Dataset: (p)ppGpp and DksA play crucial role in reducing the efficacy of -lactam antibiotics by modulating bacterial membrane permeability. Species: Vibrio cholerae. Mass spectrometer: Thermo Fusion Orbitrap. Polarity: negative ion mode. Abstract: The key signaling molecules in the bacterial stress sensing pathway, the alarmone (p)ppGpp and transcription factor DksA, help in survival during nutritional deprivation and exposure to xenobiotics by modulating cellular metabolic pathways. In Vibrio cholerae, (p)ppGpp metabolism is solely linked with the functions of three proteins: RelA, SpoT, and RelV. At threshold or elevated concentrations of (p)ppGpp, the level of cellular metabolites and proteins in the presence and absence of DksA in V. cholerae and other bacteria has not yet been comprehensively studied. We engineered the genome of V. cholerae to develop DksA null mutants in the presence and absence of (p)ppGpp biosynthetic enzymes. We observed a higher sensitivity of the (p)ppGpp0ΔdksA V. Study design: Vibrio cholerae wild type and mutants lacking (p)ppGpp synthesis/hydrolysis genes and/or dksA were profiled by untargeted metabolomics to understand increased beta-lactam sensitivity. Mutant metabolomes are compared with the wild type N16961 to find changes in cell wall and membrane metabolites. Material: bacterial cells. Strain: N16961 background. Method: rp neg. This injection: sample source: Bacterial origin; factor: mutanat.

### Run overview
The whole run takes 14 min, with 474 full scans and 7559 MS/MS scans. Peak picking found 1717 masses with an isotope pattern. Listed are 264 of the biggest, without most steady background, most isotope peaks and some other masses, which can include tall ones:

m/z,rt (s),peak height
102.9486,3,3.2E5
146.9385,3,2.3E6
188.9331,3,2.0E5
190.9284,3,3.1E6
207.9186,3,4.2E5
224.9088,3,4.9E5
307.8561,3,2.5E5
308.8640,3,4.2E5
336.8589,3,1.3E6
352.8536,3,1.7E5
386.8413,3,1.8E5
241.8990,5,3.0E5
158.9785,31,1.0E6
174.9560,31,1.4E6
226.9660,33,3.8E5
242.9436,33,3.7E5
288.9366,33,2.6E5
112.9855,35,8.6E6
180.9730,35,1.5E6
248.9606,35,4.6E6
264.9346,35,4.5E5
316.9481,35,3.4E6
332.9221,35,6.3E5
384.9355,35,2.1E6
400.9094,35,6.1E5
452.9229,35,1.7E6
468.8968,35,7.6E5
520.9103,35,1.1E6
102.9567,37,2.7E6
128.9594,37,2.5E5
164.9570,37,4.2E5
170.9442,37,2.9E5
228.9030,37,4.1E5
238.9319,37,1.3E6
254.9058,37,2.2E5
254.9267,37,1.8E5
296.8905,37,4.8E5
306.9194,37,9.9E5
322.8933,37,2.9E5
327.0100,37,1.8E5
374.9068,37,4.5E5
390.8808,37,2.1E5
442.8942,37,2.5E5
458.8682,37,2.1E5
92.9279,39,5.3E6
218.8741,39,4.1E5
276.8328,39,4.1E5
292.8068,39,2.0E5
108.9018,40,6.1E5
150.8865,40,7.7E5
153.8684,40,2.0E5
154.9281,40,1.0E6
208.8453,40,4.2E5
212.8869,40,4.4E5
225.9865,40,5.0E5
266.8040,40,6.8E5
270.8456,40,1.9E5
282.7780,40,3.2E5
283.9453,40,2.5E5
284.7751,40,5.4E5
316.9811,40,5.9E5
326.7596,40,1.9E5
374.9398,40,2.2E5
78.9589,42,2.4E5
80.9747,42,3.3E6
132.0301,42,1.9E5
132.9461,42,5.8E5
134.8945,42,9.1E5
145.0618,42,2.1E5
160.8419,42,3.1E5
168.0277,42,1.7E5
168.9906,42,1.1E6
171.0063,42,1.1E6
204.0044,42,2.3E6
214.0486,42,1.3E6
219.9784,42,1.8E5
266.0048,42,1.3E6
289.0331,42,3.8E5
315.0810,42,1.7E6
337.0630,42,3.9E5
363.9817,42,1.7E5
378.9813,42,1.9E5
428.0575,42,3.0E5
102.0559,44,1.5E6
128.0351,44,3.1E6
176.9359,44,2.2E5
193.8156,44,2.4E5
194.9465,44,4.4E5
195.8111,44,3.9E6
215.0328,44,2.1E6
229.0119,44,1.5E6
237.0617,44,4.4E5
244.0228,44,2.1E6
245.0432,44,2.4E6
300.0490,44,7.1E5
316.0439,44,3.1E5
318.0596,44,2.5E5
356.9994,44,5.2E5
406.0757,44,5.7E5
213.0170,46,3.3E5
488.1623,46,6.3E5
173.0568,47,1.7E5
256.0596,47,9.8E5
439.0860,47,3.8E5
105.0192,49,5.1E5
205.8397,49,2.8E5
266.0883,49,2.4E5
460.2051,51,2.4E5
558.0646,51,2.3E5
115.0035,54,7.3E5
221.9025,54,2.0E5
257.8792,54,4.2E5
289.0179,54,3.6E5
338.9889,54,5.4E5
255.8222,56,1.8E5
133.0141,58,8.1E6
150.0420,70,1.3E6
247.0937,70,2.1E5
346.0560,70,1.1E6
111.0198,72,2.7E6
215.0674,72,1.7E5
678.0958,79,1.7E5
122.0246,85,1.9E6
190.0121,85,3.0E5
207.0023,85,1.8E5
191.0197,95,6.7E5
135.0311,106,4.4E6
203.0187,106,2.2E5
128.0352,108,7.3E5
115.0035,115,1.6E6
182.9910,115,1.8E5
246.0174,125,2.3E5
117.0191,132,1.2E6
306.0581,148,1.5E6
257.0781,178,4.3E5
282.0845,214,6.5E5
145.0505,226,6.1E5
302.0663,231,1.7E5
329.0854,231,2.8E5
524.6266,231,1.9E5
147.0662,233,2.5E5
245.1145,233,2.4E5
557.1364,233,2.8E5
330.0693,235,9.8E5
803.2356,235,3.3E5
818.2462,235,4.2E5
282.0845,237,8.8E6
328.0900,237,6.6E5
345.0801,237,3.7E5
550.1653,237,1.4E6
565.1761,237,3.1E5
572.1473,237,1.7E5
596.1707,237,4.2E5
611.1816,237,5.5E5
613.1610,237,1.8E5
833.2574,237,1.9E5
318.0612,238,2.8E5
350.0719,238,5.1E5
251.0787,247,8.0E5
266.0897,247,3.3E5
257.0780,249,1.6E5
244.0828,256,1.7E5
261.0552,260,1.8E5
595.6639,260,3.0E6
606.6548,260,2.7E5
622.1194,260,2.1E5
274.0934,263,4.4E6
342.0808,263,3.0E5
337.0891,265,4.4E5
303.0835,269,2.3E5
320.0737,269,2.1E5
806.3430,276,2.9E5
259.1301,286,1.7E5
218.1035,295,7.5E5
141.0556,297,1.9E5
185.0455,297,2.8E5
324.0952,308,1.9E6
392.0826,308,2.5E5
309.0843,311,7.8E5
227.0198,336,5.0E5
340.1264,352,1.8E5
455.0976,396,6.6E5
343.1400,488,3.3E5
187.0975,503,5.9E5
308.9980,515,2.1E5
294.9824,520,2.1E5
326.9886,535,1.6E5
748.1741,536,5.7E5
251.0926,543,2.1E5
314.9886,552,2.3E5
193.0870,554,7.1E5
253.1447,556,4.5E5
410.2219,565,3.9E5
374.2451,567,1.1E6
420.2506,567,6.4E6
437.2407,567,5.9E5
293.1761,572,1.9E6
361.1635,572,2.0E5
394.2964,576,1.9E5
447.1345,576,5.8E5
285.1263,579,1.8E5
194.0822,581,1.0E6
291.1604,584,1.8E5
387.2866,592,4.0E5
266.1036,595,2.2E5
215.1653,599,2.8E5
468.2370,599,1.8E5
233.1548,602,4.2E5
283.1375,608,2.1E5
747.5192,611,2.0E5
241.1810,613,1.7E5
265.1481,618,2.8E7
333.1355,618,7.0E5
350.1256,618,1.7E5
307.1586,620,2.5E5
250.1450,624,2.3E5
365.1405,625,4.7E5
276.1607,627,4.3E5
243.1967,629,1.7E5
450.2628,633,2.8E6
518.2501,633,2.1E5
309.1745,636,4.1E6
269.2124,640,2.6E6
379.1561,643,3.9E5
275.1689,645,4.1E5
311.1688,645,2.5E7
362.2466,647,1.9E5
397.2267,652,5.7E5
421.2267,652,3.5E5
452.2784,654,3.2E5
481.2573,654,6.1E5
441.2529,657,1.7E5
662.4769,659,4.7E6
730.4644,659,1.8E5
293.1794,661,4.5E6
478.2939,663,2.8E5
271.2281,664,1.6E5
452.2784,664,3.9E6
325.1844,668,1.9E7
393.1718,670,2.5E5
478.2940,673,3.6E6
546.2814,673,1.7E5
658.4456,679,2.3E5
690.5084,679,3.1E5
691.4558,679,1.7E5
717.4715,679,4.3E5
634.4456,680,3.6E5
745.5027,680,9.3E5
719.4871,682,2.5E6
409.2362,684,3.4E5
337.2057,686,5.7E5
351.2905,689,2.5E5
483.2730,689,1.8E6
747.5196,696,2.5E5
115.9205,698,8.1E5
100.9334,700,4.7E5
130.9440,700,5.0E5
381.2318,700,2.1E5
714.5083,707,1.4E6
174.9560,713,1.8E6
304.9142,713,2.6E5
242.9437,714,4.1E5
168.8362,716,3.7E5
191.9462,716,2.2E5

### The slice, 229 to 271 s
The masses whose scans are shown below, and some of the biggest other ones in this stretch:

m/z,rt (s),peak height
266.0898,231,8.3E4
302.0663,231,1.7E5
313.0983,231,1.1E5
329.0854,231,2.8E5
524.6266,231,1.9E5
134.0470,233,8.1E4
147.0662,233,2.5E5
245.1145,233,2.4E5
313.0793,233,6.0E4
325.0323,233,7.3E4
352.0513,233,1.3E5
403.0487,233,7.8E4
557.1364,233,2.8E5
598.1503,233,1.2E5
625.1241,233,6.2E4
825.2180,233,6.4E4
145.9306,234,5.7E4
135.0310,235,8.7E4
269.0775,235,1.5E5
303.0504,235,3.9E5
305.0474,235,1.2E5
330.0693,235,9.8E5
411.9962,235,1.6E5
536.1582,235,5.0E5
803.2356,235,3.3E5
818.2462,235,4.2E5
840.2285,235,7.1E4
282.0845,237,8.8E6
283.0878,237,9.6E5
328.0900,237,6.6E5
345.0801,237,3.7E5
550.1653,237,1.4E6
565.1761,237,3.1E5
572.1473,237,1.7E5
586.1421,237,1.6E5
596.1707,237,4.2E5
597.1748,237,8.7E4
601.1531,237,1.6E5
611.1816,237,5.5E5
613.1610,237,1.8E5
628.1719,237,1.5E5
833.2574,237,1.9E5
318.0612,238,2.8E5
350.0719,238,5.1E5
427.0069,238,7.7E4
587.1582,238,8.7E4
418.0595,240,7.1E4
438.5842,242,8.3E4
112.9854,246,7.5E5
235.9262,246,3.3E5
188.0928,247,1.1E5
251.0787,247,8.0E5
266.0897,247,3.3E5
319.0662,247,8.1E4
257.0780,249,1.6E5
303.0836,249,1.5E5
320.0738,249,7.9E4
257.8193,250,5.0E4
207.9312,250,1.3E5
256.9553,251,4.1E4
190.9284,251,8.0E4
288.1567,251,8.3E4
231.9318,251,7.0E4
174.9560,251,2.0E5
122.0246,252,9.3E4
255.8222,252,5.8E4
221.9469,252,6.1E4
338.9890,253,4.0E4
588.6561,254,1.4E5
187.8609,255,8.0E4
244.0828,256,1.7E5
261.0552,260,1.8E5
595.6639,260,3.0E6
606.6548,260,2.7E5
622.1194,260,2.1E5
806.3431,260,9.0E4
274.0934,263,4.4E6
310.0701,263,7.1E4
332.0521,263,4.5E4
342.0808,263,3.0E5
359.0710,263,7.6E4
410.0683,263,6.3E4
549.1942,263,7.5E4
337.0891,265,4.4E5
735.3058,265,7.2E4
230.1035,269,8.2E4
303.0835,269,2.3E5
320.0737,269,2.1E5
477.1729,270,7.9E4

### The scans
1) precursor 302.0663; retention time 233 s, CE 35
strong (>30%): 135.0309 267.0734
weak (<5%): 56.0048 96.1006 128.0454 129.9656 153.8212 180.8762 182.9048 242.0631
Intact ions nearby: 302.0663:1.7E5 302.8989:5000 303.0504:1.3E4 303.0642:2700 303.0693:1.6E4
C10H13ClN5O4-; most likely C10H13N5O4 as [M+Cl]-. No structure assigned. This ion alone may not settle the call. Estimated probability 0.75.

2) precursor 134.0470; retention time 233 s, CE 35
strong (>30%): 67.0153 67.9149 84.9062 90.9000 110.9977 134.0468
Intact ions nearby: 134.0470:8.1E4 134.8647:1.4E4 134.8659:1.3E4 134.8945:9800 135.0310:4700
Best ion formula, uncertain: C5H4N5-. This scan alone may not settle the call. Some main peaks are unassigned, so the spectrum may be mixed.

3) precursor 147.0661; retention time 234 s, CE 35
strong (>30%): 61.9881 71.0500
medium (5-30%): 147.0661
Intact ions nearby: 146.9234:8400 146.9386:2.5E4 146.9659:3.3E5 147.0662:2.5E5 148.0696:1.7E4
Composition C6H11O4-; not identified further. Some main peaks are unassigned, so the spectrum may be mixed. The spectrum may be mixed.

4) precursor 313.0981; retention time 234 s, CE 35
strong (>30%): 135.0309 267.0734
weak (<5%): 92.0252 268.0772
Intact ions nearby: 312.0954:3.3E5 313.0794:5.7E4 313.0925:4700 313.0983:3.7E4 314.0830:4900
Best ion formula, uncertain: C11H14N5O6-. The selected precursor is its M+1 isotope peak. Estimated probability 0.68. The spectrum may be mixed.

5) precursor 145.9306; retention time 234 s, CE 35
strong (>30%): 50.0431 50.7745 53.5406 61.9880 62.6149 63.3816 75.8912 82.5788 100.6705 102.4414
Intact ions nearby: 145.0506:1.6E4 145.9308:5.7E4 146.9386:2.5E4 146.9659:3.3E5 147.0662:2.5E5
Likely inorganic or metal-containing ion. This scan alone may not settle the call. Estimated probability 0.78.

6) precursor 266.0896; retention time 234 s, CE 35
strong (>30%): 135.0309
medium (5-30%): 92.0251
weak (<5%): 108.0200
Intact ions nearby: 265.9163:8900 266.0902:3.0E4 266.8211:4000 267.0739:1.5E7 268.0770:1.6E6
Elutes with scan 1, and together they fit one molecule, C10H13N5O4, as [M+Cl]- there and [M-H]- here. So this ion is probably C10H12N5O4-.

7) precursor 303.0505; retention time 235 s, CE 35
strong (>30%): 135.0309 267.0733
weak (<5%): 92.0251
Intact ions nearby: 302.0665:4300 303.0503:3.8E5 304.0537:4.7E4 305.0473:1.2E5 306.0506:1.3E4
Precursor loses HCl to 267.0733. [M+Cl]- of C10H12N4O5, probably Inosine, O=c1nc[nH]c2c1ncn2C1OC(CO)C(O)C1O. Estimated probability 0.78.
Candidates for C10H12N4O5 [M+Cl]-, with the chance of each: Inosine, O=c1nc[nH]c2c1ncn2C1OC(CO)C(O)C1O, p=0.78; other, p=0.22

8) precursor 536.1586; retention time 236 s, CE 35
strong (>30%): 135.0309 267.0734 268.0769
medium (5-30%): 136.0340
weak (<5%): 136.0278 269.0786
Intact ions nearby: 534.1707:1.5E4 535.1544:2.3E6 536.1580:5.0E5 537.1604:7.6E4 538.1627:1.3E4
Composition C20H23N8O10-; not identified further. The selected precursor is its M+1 isotope peak. Estimated probability 0.97.

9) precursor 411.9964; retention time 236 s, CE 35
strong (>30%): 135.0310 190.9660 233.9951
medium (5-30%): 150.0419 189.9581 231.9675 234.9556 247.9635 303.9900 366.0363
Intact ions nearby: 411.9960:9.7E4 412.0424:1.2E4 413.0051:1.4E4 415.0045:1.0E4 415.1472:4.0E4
Formula: undetermined. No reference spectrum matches.

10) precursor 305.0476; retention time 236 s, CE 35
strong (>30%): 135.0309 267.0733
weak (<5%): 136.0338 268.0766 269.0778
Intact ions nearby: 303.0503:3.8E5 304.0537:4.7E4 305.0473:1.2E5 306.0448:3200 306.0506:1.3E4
[M+Cl]- of C10H12N4O5, probably Inosine, O=c1nc[nH]c2c1ncn2C1OC(CO)C(O)C1O. The selected precursor is its M+2 isotope peak. Estimated probability 0.74.

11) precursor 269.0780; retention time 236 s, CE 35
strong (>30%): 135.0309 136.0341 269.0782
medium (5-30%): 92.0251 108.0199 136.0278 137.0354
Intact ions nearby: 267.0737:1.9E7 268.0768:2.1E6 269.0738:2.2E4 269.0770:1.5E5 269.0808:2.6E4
Formula: undetermined. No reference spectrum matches.

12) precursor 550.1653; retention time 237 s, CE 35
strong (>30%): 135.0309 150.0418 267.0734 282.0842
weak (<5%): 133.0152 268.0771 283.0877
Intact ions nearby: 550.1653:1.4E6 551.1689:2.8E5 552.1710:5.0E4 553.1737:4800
Formula: undetermined. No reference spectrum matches.

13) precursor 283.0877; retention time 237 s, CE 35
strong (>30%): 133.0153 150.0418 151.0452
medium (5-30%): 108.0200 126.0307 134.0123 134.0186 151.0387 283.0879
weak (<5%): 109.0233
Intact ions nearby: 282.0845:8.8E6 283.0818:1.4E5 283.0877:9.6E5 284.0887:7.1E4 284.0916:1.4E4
Precursor loses C5H8O4 to 151.0452. [M-H]- of C10H13N5O5; best candidate, uncertain: Guanosine, Nc1nc2c(ncn2C2OC(CO)C(O)C2O)c(=O)[nH]1. The selected precursor is its M+1 isotope peak. Estimated probability 0.61.

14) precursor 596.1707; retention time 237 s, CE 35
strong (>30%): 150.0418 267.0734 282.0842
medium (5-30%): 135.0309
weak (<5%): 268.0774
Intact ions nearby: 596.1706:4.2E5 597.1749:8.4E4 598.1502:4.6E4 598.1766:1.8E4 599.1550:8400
Formula: undetermined. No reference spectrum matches.

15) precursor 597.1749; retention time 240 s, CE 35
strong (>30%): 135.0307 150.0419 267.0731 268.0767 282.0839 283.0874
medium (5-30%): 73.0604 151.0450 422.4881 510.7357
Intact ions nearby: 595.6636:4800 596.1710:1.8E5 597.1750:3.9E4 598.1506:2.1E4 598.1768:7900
Formula: undetermined. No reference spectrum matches.

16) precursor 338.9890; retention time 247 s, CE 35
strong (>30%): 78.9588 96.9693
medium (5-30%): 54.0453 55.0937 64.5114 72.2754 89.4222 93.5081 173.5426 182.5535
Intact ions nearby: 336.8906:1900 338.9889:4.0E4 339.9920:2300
C6H13O12P2-; most likely C6H14O12P2 as [M-H]-. No structure assigned. Estimated probability 0.85.

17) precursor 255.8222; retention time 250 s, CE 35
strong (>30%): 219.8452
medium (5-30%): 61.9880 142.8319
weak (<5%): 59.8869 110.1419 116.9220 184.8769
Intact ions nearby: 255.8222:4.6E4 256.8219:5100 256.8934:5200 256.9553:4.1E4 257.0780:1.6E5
Likely inorganic or metal-containing ion. This scan alone may not settle the call. Estimated probability 0.78.

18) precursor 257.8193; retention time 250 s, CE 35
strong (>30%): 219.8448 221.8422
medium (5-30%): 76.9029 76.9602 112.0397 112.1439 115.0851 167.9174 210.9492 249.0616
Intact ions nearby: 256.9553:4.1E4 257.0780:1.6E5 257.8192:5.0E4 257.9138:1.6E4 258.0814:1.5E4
Likely inorganic or metal-containing ion. Estimated probability 0.80. The spectrum may be mixed.

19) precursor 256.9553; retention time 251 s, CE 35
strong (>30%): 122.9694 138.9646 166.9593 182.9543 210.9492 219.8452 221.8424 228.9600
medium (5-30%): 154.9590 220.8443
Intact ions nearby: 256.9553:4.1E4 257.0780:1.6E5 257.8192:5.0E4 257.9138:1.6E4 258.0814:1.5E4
Likely inorganic or metal-containing ion. Estimated probability 0.80. The spectrum may be mixed.

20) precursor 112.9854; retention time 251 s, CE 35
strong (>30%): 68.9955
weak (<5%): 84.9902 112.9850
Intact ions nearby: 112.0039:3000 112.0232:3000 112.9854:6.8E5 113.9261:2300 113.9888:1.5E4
Precursor loses CO2 to 68.9955. [M-H]- of C2HF3O2, probably Trifluoroacetic acid, O=C(O)C(F)(F)F. Estimated probability 0.81. Likely class: Carboxylic acids and derivatives.
Candidates for C2HF3O2 [M-H]-, with the chance of each: Trifluoroacetic acid, O=C(O)C(F)(F)F, p=0.81; other, p=0.19

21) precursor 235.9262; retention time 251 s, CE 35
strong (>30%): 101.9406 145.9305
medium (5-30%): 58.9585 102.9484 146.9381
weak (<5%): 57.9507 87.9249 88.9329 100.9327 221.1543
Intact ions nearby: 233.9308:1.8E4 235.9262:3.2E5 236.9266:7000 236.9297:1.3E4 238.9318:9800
Likely inorganic or metal-containing ion. Estimated probability 0.80.

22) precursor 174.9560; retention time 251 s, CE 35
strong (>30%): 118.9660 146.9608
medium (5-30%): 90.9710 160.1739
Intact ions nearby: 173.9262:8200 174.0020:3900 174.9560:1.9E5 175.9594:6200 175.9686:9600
Probably not a sample metabolite as such: calcium adduct ion, CaC3H3O6-. Estimated probability 0.89.

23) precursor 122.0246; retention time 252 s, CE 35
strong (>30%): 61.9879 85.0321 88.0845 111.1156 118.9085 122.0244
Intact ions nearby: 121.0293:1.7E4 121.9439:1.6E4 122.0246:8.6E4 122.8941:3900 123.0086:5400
Best ion formula, uncertain: C6H4NO2-. This scan alone may not settle the call. Some main peaks are unassigned, so the spectrum may be mixed.

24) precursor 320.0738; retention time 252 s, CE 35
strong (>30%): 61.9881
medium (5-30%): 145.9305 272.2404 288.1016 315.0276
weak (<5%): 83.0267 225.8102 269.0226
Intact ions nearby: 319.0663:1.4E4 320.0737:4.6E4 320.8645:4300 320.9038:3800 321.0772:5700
Formula candidates: C10H14N3O9- 0.52. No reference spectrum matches.

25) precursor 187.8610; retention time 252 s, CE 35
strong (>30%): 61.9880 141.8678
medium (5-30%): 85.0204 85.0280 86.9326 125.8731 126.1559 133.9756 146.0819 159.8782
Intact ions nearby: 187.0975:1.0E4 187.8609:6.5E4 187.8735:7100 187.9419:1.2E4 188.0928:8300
Likely inorganic or metal-containing ion. This scan alone may not settle the call. Estimated probability 0.78.

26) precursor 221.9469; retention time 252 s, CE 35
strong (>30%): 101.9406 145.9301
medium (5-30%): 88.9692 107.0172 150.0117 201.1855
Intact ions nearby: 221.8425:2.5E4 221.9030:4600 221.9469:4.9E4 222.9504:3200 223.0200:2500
Likely inorganic or metal-containing ion. Estimated probability 0.80.

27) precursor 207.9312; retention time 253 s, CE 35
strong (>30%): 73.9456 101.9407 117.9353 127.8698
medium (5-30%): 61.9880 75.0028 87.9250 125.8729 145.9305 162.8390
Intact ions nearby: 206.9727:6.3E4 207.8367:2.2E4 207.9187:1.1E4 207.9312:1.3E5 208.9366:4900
Likely inorganic or metal-containing ion. Estimated probability 0.80.

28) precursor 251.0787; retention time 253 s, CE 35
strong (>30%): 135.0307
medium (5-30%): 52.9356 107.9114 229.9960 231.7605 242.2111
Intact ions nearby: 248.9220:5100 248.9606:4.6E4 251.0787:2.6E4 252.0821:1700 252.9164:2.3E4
Composition C10H11N4O4-; not identified further. This scan alone may not settle the call. Some main peaks are unassigned, so the spectrum may be mixed.

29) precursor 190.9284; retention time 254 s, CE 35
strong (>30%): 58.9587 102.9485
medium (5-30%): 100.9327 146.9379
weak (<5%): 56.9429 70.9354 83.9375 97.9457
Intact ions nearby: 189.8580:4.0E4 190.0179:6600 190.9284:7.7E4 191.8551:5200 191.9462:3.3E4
Likely inorganic or metal-containing ion. Estimated probability 0.80.

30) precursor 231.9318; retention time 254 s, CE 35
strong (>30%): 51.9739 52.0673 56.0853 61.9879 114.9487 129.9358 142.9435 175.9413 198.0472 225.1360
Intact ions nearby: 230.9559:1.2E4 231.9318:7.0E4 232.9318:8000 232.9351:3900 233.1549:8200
Likely inorganic or metal-containing ion. This scan alone may not settle the call. Estimated probability 0.78.

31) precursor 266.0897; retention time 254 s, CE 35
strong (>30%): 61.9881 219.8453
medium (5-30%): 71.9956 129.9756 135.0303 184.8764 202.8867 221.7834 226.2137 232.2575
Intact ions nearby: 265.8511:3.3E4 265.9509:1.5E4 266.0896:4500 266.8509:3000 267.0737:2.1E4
Composition C10H12N5O4-; not identified further. This scan alone may not settle the call. Some main peaks are unassigned, so the spectrum may be mixed. The spectrum may be mixed.

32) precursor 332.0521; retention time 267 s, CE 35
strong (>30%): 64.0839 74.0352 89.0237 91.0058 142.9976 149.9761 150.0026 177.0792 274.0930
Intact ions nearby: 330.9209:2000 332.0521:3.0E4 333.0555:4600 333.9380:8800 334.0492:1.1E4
Best ion formula, uncertain: C11H16ClNNaO7-. This ion alone may not settle the call. Estimated probability 0.89.

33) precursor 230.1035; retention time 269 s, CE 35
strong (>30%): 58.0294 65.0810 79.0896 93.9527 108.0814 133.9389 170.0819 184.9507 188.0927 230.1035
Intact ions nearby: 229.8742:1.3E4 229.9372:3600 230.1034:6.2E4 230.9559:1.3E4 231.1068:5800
Precursor loses C2H2O to 188.0927, C2H4O2 to 170.0819. Assigned ions: 170.0819 C8H12NO3-, 108.0814 C7H10N-, 58.0294 C2H4NO-. Best ion formula, uncertain: C10H16NO5-. Estimated probability 0.83.

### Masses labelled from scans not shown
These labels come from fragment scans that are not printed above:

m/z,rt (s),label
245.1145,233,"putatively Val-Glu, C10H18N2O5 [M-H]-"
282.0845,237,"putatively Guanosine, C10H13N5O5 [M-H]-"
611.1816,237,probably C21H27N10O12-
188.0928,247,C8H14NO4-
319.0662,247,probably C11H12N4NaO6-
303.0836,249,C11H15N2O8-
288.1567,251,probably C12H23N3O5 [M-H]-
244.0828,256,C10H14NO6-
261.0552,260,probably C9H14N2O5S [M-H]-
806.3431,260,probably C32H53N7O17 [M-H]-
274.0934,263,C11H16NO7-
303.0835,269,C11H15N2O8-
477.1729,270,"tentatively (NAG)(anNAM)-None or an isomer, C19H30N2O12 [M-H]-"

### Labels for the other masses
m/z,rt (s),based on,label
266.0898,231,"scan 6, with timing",probably [M-H]- of the molecule that gives 302.0663 (C10H13N5O4)
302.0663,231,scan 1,probably C10H13N5O4 [M+Cl]-
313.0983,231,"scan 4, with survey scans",probably an isotope peak of 312.0952
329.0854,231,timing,probably [M+NO3]- of the molecule that gives 302.0663 (C10H13N5O4)
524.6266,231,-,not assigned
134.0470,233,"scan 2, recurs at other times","tentatively C5H4N5- (the spectrum may be mixed) (perhaps background, or a peak's tail)"
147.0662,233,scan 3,probably C6H11O4- (the spectrum may be mixed)
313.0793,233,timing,probably [M+HCOO]- of the molecule that gives 303.0504 (likely Inosine)
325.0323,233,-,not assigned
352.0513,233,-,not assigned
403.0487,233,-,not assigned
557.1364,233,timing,probably [2M+Na-2H]- of the molecule that gives 303.0504 (likely Inosine)
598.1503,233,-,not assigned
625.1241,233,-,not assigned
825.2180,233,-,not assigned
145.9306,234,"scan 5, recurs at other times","probably an inorganic or metal-containing ion (perhaps background, or a peak's tail)"
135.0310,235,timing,probably an in-source fragment of the molecule that gives 303.0504 (likely Inosine)
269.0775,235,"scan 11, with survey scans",probably an isotope peak of 267.0737
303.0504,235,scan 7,"likely Inosine, C10H12N4O5 [M+Cl]-"
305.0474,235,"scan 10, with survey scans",probably an isotope peak of 303.0504
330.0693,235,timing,probably [M+NO3]- of the molecule that gives 303.0504 (likely Inosine)
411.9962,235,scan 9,not assigned
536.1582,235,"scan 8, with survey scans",probably an isotope peak of 535.1545
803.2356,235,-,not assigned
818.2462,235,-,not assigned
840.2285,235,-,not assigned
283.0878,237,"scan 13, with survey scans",probably an isotope peak of 282.0845
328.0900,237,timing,probably [M+HCOO]- of the molecule that gives 282.0845 (putatively Guanosine)
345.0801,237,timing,probably [M+NO3]- of the molecule that gives 282.0845 (putatively Guanosine)
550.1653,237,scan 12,not assigned
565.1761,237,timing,probably [2M-H]- of the molecule that gives 282.0845 (putatively Guanosine)
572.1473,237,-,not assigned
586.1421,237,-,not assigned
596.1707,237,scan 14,not assigned
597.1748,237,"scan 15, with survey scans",probably an isotope peak of 596.1707
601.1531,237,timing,probably [M+Cl]- of the molecule that gives 611.1816 (C20H26N10O10)
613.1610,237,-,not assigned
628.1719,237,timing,probably [M+NO3]- of the molecule that gives 611.1816 (C20H26N10O10)
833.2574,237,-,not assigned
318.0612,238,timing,probably [M+Cl]- of the molecule that gives 282.0845 (putatively Guanosine)
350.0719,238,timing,probably [M-H+HCOONa]- of the molecule that gives 282.0845 (putatively Guanosine)
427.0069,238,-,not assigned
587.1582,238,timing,probably [2M+Na-2H]- of the molecule that gives 282.0845 (putatively Guanosine)
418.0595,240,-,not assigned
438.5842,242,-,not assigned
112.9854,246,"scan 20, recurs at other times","likely Trifluoroacetic acid, C2HF3O2 [M-H]-, usually a lab contaminant (perhaps background, or a peak's tail)"
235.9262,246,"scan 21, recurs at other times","probably an inorganic or metal-containing ion (perhaps background, or a peak's tail)"
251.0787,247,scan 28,probably C10H11N4O4- (the spectrum may be mixed)
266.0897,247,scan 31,probably C10H12N5O4- (the spectrum may be mixed)
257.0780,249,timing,probably [M-H]- of the molecule that gives 303.0836 (C10H14N2O6)
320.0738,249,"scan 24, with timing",probably [M+NO3]- of the molecule that gives 303.0836 (C10H14N2O6)
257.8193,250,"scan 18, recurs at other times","probably an inorganic or metal-containing ion (perhaps background, or a peak's tail)"
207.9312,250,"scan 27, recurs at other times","probably an inorganic or metal-containing ion (perhaps background, or a peak's tail)"
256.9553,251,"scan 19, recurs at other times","probably an inorganic or metal-containing ion (perhaps background, or a peak's tail)"
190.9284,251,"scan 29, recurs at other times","probably an inorganic or metal-containing ion (perhaps background, or a peak's tail)"
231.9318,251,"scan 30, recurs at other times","probably an inorganic or metal-containing ion (perhaps background, or a peak's tail)"
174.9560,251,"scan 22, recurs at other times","probably a calcium adduct ion (perhaps background, or a peak's tail)"
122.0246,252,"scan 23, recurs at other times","tentatively C6H4NO2- (the spectrum may be mixed) (perhaps background, or a peak's tail)"
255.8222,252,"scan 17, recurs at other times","probably an inorganic or metal-containing ion (perhaps background, or a peak's tail)"
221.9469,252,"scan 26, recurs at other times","probably an inorganic or metal-containing ion (perhaps background, or a peak's tail)"
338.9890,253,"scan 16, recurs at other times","probably C6H14O12P2 [M-H]- (perhaps background, or a peak's tail)"
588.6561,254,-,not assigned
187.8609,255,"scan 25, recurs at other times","probably an inorganic or metal-containing ion (perhaps background, or a peak's tail)"
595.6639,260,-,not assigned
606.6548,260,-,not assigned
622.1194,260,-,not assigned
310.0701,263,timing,probably [M+Cl]- of the molecule that gives 274.0934 (C11H17NO7)
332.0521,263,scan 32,tentatively C11H16ClNNaO7-
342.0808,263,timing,probably [M-H+HCOONa]- of the molecule that gives 274.0934 (C11H17NO7)
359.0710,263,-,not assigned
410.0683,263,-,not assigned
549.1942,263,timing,probably [2M-H]- of the molecule that gives 274.0934 (C11H17NO7)
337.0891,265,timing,probably [M+NO3]- of the molecule that gives 274.0934 (C11H17NO7)
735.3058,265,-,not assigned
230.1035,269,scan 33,tentatively C10H16NO5-
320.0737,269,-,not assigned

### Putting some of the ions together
- At 231 s, 3 masses probably come from one molecule, C10H13N5O4: 302.0663 [M+Cl]-, 266.0898 [M-H]- and 329.0854 [M+NO3]-.
- At 235 s, 5 masses probably come from one molecule, likely Inosine (C10H12N4O5): 303.0504 [M+Cl]-, 313.0793 [M+HCOO]-, 330.0693 [M+NO3]-, 557.1364 [2M+Na-2H]- and 135.0310 fragment.
- At 237 s, 7 masses probably come from one molecule, putatively Guanosine (C10H13N5O5): 282.0845 [M-H]-, 328.0900 [M+HCOO]-, 318.0612 [M+Cl]-, 345.0801 [M+NO3]-, 350.0719 [M-H+HCOONa]-, 565.1761 [2M-H]- and 587.1582 [2M+Na-2H]-.
- At 237 s, 3 masses probably come from one molecule, C20H26N10O10: 611.1816 [M+HCOO]-, 601.1531 [M+Cl]- and 628.1719 [M+NO3]-.
- At 249 s, 3 masses probably come from one molecule, C10H14N2O6: 303.0836 [M+HCOO]-, 257.0780 [M-H]- and 320.0738 [M+NO3]-.
- At 263 s, 5 masses probably come from one molecule, C11H17NO7: 274.0934 [M-H]-, 310.0701 [M+Cl]-, 337.0891 [M+NO3]-, 342.0808 [M-H+HCOONa]- and 549.1942 [2M-H]-.